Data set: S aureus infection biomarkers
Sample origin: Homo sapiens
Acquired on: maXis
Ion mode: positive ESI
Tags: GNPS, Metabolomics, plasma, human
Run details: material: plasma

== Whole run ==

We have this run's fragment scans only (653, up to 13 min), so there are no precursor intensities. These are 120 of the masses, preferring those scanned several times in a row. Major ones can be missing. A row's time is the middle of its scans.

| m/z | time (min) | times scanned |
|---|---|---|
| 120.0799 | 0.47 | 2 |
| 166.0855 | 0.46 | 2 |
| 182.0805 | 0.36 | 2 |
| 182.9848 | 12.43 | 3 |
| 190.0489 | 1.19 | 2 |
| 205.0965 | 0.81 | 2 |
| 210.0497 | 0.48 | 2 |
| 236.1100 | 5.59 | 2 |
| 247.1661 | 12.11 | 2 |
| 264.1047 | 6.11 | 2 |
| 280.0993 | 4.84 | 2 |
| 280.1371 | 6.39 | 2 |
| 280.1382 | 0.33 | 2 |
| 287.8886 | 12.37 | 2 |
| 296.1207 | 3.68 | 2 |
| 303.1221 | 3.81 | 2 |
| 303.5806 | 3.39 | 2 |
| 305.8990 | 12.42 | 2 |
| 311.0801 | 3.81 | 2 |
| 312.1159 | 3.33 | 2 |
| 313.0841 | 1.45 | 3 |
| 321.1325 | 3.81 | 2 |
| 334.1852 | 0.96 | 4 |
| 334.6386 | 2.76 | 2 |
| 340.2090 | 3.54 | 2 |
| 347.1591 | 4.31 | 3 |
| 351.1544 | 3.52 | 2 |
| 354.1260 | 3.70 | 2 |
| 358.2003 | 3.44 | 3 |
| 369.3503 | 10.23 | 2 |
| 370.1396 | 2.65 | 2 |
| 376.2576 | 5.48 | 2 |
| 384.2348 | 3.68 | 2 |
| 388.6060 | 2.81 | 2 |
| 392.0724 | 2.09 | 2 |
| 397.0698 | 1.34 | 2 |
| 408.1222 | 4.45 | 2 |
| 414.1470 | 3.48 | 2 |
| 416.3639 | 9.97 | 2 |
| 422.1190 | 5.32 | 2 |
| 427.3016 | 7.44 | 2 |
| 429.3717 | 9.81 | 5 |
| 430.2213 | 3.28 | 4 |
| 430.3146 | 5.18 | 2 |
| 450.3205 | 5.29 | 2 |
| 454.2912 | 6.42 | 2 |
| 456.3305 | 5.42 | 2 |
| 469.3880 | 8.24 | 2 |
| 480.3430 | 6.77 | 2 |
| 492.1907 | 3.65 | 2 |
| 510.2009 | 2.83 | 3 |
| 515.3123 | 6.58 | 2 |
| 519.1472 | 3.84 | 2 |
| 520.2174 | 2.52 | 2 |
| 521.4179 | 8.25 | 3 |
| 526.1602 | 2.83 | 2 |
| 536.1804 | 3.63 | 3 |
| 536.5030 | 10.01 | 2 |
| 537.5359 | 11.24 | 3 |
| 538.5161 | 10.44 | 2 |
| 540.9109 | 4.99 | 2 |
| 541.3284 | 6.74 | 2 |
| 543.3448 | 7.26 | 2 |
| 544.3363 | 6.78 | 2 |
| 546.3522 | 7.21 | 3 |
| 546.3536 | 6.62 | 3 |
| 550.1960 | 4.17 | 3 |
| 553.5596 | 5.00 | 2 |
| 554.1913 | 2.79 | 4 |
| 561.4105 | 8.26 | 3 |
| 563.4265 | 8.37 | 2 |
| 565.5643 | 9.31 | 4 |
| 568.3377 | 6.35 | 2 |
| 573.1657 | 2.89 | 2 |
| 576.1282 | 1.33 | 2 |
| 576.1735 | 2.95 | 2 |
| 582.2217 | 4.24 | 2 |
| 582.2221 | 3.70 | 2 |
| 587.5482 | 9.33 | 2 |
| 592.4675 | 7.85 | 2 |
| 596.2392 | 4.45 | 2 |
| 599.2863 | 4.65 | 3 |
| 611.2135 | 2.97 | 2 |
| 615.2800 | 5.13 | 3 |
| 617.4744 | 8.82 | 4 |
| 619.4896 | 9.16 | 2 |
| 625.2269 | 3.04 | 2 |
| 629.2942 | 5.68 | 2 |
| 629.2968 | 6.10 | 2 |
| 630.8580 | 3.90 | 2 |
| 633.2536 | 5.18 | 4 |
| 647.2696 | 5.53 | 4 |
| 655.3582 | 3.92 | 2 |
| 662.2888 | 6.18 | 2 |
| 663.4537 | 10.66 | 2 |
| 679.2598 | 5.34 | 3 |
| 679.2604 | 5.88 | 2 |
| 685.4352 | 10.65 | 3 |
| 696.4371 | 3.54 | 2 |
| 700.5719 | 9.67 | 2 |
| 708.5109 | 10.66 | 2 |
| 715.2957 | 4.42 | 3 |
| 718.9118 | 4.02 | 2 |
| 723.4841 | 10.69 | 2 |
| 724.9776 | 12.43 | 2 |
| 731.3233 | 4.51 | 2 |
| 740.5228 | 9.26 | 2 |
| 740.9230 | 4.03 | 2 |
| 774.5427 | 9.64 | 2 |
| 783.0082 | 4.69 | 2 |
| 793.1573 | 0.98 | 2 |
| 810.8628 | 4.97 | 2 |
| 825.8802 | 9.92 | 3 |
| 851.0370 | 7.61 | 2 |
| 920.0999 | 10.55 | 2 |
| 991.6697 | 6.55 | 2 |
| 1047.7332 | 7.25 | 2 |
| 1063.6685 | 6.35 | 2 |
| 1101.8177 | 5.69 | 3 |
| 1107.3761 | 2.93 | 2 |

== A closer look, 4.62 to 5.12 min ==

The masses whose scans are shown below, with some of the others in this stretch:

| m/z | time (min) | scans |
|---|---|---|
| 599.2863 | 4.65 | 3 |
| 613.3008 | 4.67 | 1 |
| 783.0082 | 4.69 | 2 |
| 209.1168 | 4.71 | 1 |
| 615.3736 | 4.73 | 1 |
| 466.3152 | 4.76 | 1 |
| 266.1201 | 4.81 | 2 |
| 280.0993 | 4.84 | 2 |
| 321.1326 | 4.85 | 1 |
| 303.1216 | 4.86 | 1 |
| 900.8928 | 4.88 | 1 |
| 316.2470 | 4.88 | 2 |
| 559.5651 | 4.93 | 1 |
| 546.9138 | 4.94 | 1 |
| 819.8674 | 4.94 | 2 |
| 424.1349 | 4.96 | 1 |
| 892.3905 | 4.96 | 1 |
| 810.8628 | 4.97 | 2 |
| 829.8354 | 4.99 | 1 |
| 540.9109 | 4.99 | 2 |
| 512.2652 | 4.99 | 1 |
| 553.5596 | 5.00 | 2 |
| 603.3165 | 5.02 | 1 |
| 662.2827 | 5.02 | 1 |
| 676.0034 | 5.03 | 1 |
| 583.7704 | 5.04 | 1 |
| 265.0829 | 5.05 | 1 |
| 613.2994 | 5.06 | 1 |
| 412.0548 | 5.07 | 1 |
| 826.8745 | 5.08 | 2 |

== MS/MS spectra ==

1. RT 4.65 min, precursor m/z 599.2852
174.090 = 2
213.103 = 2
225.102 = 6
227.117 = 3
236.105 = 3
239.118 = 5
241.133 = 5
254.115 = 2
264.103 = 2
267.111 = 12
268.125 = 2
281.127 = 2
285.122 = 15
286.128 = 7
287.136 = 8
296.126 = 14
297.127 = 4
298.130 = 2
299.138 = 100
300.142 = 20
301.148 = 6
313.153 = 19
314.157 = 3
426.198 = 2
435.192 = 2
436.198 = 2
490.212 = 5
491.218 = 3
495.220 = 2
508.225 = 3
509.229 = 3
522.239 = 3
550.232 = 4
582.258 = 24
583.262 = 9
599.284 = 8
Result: C34H39N4O6+; most likely C34H38N4O6 as [M+H]+. No structure assigned. Class: Tetrapyrroles and derivatives.
Annotated peaks: 599.284: C34H39N4O6+ (precursor); 582.258: C34H36N3O6+ (loss of NH3); 550.232: C33H32N3O5+; 490.212: C31H28N3O3+; 313.153: C18H21N2O3+; 299.138: C17H19N2O3+; 296.126: C18H18NO3+; 287.136: C16H19N2O3+; 286.128: C13H20NO6+; 285.122: C16H17N2O3+; 267.111: C16H15N2O2+; 241.133: C15H17N2O+; 225.102: C14H13N2O+

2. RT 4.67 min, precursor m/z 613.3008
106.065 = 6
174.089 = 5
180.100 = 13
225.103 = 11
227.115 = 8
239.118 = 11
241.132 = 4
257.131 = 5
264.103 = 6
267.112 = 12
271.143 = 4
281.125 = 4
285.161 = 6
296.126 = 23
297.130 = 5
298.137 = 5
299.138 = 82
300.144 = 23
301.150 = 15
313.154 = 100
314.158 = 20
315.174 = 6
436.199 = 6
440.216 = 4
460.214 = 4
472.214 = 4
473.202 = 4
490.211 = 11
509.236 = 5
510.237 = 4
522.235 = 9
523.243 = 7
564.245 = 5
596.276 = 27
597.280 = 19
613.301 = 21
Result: C35H41N4O6+; most likely C35H40N4O6 as [M+H]+. No structure assigned. Class: Tetrapyrroles and derivatives.
Annotated peaks: 613.301: C35H41N4O6+ (precursor); 597.280: C35H39N3O6+•; 596.276: C35H38N3O6+ (loss of NH3); 564.245: C34H34N3O5+; 522.235: C32H32N3O4+ (loss of C3H9NO2); 510.237: C31H32N3O4+; 509.236: C27H33N4O6+; 490.211: C33H30O4+•; 473.202: C28H29N2O5+; 436.199: C28H26N3O2+; 315.174: C23H23O+; 313.154: C18H21N2O3+; 301.150: C12H21N4O5+; 299.138: C17H19N2O3+; 298.137: C13H20N3O5+; 296.126: C18H18NO3+; 285.161: C22H21+; 271.143: C16H19N2O2+; 267.112: C16H15N2O2+; 257.131: C20H17+; 241.132: C15H17N2O+; 180.100: C10H14NO2+; 106.065: C7H8N+
Ranked candidates for C35H40N4O6 [M+H]+: C=CC1=C(C)C(=Cc2[nH]c(CC3N=C(C=C4NC(=O)C(C)=C4C=C)C(C)=C3CCC(=O)OC)c(CCC(=O)OC)c2C)NC1=O (in silico): 0.13; not listed: 0.87

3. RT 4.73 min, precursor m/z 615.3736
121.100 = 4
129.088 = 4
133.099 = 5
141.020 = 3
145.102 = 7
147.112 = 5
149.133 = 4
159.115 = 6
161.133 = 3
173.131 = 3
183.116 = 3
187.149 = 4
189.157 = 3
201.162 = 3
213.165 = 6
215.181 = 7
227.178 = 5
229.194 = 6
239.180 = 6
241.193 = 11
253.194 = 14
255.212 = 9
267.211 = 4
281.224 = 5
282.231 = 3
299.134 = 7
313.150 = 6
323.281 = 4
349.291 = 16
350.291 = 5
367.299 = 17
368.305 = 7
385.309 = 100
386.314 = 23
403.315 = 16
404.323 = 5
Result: C32H55O11+; most likely C32H54O11 as [M+H]+. No structure assigned. Class: Steroids and steroid derivatives.
Annotated peaks: 385.309: C26H41O2+; 349.291: C19H41O5+; 313.150: C12H25O9+; 299.134: C11H23O9+; 281.224: C21H29+; 253.194: C19H25+; 241.193: C18H25+; 229.194: C17H25+; 227.178: C17H23+; 121.100: C9H13+

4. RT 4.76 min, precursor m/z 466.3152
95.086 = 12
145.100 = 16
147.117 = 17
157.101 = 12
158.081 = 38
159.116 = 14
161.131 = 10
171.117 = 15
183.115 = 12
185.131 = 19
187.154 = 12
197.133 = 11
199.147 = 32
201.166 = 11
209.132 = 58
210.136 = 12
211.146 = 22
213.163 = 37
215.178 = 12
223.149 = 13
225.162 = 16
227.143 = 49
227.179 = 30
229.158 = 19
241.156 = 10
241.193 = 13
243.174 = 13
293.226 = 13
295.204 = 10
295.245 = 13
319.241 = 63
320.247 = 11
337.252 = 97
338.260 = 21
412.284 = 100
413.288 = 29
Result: glycocholic acid, C26H43NO6, [M+H]+, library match (level 2). SMILES C(CC(=O)NCC(=O)O)C(C)C1CCC2C3C(O)CC4CC(O)CCC4(C)C3CC(O)C12C. Class: Steroids and steroid derivatives.
Annotated peaks: 412.284: C26H38NO3+ (loss of 3 H2O); 338.260: C24H34O+•; 337.252: C24H33O+; 319.241: C24H31+; 243.174: C17H23O+; 241.193: C18H25+; 241.156: C17H21O+; 229.158: C16H21O+; 227.179: C17H23+; 227.143: C16H19O+; 225.162: C17H21+; 213.163: C16H21+; 209.132: C16H17+; 199.147: C15H19+; 185.131: C14H17+; 183.115: C14H15+; 171.117: C13H15+; 161.131: C12H17+; 159.116: C12H15+; 158.081: C7H12NO3+; 157.101: C12H13+; 147.117: C11H15+; 145.100: C11H13+

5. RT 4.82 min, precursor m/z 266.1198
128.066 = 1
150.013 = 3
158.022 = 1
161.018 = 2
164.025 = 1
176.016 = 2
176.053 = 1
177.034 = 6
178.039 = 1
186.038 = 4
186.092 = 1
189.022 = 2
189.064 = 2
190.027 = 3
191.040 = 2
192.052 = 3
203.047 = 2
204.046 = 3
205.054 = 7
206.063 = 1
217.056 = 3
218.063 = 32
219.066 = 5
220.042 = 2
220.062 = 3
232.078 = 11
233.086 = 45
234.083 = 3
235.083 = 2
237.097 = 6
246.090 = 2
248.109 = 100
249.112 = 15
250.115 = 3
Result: C14H20NO2S+; most likely C14H19NO2S as [M+H]+. No structure assigned.
Annotated peaks: 248.109: C14H18NOS+ (loss of H2O); 233.086: C13H15NOS+•; 232.078: C13H14NOS+; 218.063: C12H12NOS+

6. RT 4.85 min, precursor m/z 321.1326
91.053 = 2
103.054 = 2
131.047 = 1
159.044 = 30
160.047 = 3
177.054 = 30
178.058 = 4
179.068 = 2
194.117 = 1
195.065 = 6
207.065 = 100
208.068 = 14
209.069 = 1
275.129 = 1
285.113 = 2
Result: [M+H]+, C17H20O6, COc1c(C)c2c(c(O)c1CC=C(C)CCC(=O)O)C(=O)OC2, mycophenolic acid [level 2]. (Organoheterocyclic compounds > Isocoumarans).
Annotated peaks: 285.113: C17H17O4+ (loss of 2 H2O); 207.065: C11H11O4+; 195.065: C10H11O4+; 177.054: C10H9O3+; 159.044: C10H7O2+

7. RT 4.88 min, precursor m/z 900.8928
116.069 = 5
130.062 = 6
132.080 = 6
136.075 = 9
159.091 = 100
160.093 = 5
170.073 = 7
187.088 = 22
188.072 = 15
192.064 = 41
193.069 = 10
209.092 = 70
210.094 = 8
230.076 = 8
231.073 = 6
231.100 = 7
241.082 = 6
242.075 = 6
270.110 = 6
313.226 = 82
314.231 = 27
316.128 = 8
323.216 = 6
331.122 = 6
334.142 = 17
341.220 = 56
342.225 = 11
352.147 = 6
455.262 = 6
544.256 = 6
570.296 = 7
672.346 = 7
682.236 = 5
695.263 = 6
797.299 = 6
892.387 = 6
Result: By mass alone: 159.091 C10H11N2+, 136.075 C8H10NO+, 132.080 C9H10N+, 116.069 C5H10NO2+. Commonly read as 159.091 (tryptophan immonium), though other structures fit.

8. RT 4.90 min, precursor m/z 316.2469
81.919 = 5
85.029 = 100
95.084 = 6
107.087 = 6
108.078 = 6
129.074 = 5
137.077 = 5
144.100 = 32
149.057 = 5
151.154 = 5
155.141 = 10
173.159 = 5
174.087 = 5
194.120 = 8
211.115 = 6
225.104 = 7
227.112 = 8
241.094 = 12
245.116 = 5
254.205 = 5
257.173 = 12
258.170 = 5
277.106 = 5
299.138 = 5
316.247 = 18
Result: Lipid: CAR 10:0 (C17H33NO4, [M+H]+). The spectrum gives chain length, not branching or attachment site.
Annotated peaks: 316.247: C17H34NO4+ (precursor); 258.170: C13H24NO4+ (loss of C4H10); 257.173: C14H25O4+ (loss of C3H9N); 144.100: C7H14NO2+; 85.029: C4H5O2+

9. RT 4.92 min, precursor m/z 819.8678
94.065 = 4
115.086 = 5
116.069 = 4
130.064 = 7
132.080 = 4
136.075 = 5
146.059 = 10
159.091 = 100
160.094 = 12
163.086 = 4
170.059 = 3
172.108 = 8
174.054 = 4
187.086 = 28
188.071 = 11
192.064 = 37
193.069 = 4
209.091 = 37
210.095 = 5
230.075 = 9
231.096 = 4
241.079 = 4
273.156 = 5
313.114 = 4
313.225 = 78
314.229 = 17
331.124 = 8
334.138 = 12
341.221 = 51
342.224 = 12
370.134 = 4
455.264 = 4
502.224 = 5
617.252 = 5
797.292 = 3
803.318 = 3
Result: By mass alone: 159.091 C10H11N2+, 130.064 C9H8N+. Commonly read as 159.091 (tryptophan immonium), though other structures fit.

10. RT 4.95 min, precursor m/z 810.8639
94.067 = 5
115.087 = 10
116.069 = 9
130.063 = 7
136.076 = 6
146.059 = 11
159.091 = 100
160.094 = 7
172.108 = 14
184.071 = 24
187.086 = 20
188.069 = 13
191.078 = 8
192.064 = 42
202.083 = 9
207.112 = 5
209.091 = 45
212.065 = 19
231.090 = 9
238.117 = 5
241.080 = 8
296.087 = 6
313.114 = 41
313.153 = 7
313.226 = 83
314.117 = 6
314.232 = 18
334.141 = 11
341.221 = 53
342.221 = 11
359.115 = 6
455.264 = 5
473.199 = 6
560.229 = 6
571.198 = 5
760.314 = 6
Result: By mass alone: 159.091 C10H11N2+, 136.076 C8H10NO+, 116.069 C5H10NO2+. Commonly read as 159.091 (tryptophan immonium), though other structures fit.

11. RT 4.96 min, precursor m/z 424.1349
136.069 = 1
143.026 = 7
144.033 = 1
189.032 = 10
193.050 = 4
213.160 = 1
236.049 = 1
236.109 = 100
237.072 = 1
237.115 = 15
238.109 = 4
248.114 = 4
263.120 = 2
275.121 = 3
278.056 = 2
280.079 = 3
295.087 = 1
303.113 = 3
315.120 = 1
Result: Tentatively COC(=O)c1c(NC(=O)CC2SC(N)=NC2=O)sc2c1CCC(C(C)(C)C)C2 (C19H25N3O4S2, [M+H]+).
Annotated peaks: 238.109: C9H20NO4S+; 236.109: C13H18NOS+; 143.026: C5H7N2OS+
Ranked candidates for C19H25N3O4S2 [M+H]+: COC(=O)c1c(NC(=O)CC2SC(N)=NC2=O)sc2c1CCC(C(C)(C)C)C2: 0.58; not listed: 0.42

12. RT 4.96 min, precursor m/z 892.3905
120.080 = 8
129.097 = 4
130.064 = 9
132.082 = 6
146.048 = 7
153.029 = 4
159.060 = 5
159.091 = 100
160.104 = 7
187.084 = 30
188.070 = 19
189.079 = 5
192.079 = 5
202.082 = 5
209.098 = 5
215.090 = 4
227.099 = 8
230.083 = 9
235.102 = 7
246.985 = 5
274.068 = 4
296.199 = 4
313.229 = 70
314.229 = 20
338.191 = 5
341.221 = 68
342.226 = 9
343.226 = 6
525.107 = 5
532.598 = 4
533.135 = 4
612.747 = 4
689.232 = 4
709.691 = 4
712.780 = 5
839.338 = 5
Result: By mass alone: 159.091 C10H11N2+, 130.064 C9H8N+, 120.080 C8H10N+. Commonly read as 159.091 (tryptophan immonium), though other structures fit.

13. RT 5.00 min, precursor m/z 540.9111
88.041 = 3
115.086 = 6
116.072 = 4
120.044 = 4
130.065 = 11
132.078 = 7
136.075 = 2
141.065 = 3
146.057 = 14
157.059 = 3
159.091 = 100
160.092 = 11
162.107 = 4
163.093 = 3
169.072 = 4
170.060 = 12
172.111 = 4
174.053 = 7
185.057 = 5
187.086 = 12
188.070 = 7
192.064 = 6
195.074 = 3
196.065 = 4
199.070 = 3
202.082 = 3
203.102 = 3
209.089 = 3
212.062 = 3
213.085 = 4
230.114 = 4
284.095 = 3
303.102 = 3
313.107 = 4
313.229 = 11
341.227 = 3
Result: By mass alone: 159.091 C10H11N2+, 130.065 C9H8N+, 115.086 C5H11N2O+. Commonly read as 159.091 (tryptophan immonium), though other structures fit.

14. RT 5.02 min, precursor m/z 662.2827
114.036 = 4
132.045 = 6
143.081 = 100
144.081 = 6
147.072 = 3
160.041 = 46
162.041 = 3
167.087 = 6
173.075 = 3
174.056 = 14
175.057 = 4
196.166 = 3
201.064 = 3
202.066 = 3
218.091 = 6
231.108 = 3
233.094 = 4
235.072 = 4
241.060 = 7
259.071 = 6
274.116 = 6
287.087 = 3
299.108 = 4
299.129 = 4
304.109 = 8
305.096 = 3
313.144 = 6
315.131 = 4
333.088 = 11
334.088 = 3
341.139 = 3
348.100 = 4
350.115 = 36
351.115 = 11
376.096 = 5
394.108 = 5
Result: By mass alone: 144.081 C10H10N+, 143.081 C6H11N2O2+.

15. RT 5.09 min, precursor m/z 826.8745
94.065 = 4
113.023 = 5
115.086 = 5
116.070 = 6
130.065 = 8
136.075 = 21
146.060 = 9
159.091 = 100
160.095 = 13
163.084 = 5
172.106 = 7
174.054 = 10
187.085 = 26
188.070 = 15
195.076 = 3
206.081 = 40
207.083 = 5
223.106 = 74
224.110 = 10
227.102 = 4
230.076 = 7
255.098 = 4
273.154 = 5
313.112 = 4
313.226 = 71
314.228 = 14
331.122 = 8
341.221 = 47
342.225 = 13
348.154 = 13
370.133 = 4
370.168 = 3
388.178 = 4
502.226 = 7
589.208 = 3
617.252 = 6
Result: By mass alone: 159.091 C10H11N2+, 130.065 C9H8N+, 116.070 C5H10NO2+, 115.086 C5H11N2O+. Commonly read as 159.091 (tryptophan immonium), though other structures fit.

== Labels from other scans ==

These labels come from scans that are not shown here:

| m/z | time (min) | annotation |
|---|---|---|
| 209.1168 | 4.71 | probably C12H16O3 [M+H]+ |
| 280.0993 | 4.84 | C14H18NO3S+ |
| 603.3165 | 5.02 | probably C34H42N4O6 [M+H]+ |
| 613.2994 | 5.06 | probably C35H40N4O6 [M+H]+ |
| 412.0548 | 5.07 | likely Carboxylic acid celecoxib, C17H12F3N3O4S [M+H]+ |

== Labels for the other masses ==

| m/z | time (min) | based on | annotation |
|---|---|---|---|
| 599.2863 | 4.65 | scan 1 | probably C34H38N4O6 [M+H]+ |
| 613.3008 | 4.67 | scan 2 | probably C35H40N4O6 [M+H]+ |
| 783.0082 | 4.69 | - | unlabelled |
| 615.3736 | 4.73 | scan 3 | probably C32H54O11 [M+H]+ |
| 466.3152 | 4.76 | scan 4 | putatively glycocholic acid, C26H43NO6 [M+H]+ |
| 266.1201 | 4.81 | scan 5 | probably C14H19NO2S [M+H]+ |
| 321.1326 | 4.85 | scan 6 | putatively mycophenolic acid, C17H20O6 [M+H]+ |
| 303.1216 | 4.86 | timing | probably [M+H-H2O]+ of the molecule that gives 321.1326 (putatively mycophenolic acid) |
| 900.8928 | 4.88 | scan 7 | unlabelled |
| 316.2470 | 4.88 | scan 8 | CAR 10:0, C17H33NO4 [M+H]+ |
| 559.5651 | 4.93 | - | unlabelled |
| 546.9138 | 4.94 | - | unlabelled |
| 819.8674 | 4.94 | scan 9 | unlabelled |
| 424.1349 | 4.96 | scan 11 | tentatively COC(=O)c1c(NC(=O)CC2SC(N)=NC2=O)sc2c1CCC(C(C)(C)C)C2, C19H25N3O4S2 [M+H]+ |
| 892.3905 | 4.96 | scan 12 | unlabelled |
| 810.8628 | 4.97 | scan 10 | unlabelled |
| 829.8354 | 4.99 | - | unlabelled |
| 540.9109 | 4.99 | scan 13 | unlabelled |
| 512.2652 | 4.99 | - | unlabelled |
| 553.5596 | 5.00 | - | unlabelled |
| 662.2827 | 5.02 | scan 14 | unlabelled |
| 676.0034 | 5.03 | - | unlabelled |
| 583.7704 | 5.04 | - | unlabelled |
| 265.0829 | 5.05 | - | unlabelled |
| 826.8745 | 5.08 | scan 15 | unlabelled |

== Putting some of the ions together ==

- At 4.85 min, 2 masses probably come from one molecule, putatively mycophenolic acid (C17H20O6): 321.1326 [M+H]+ and 303.1216 [M+H-H2O]+.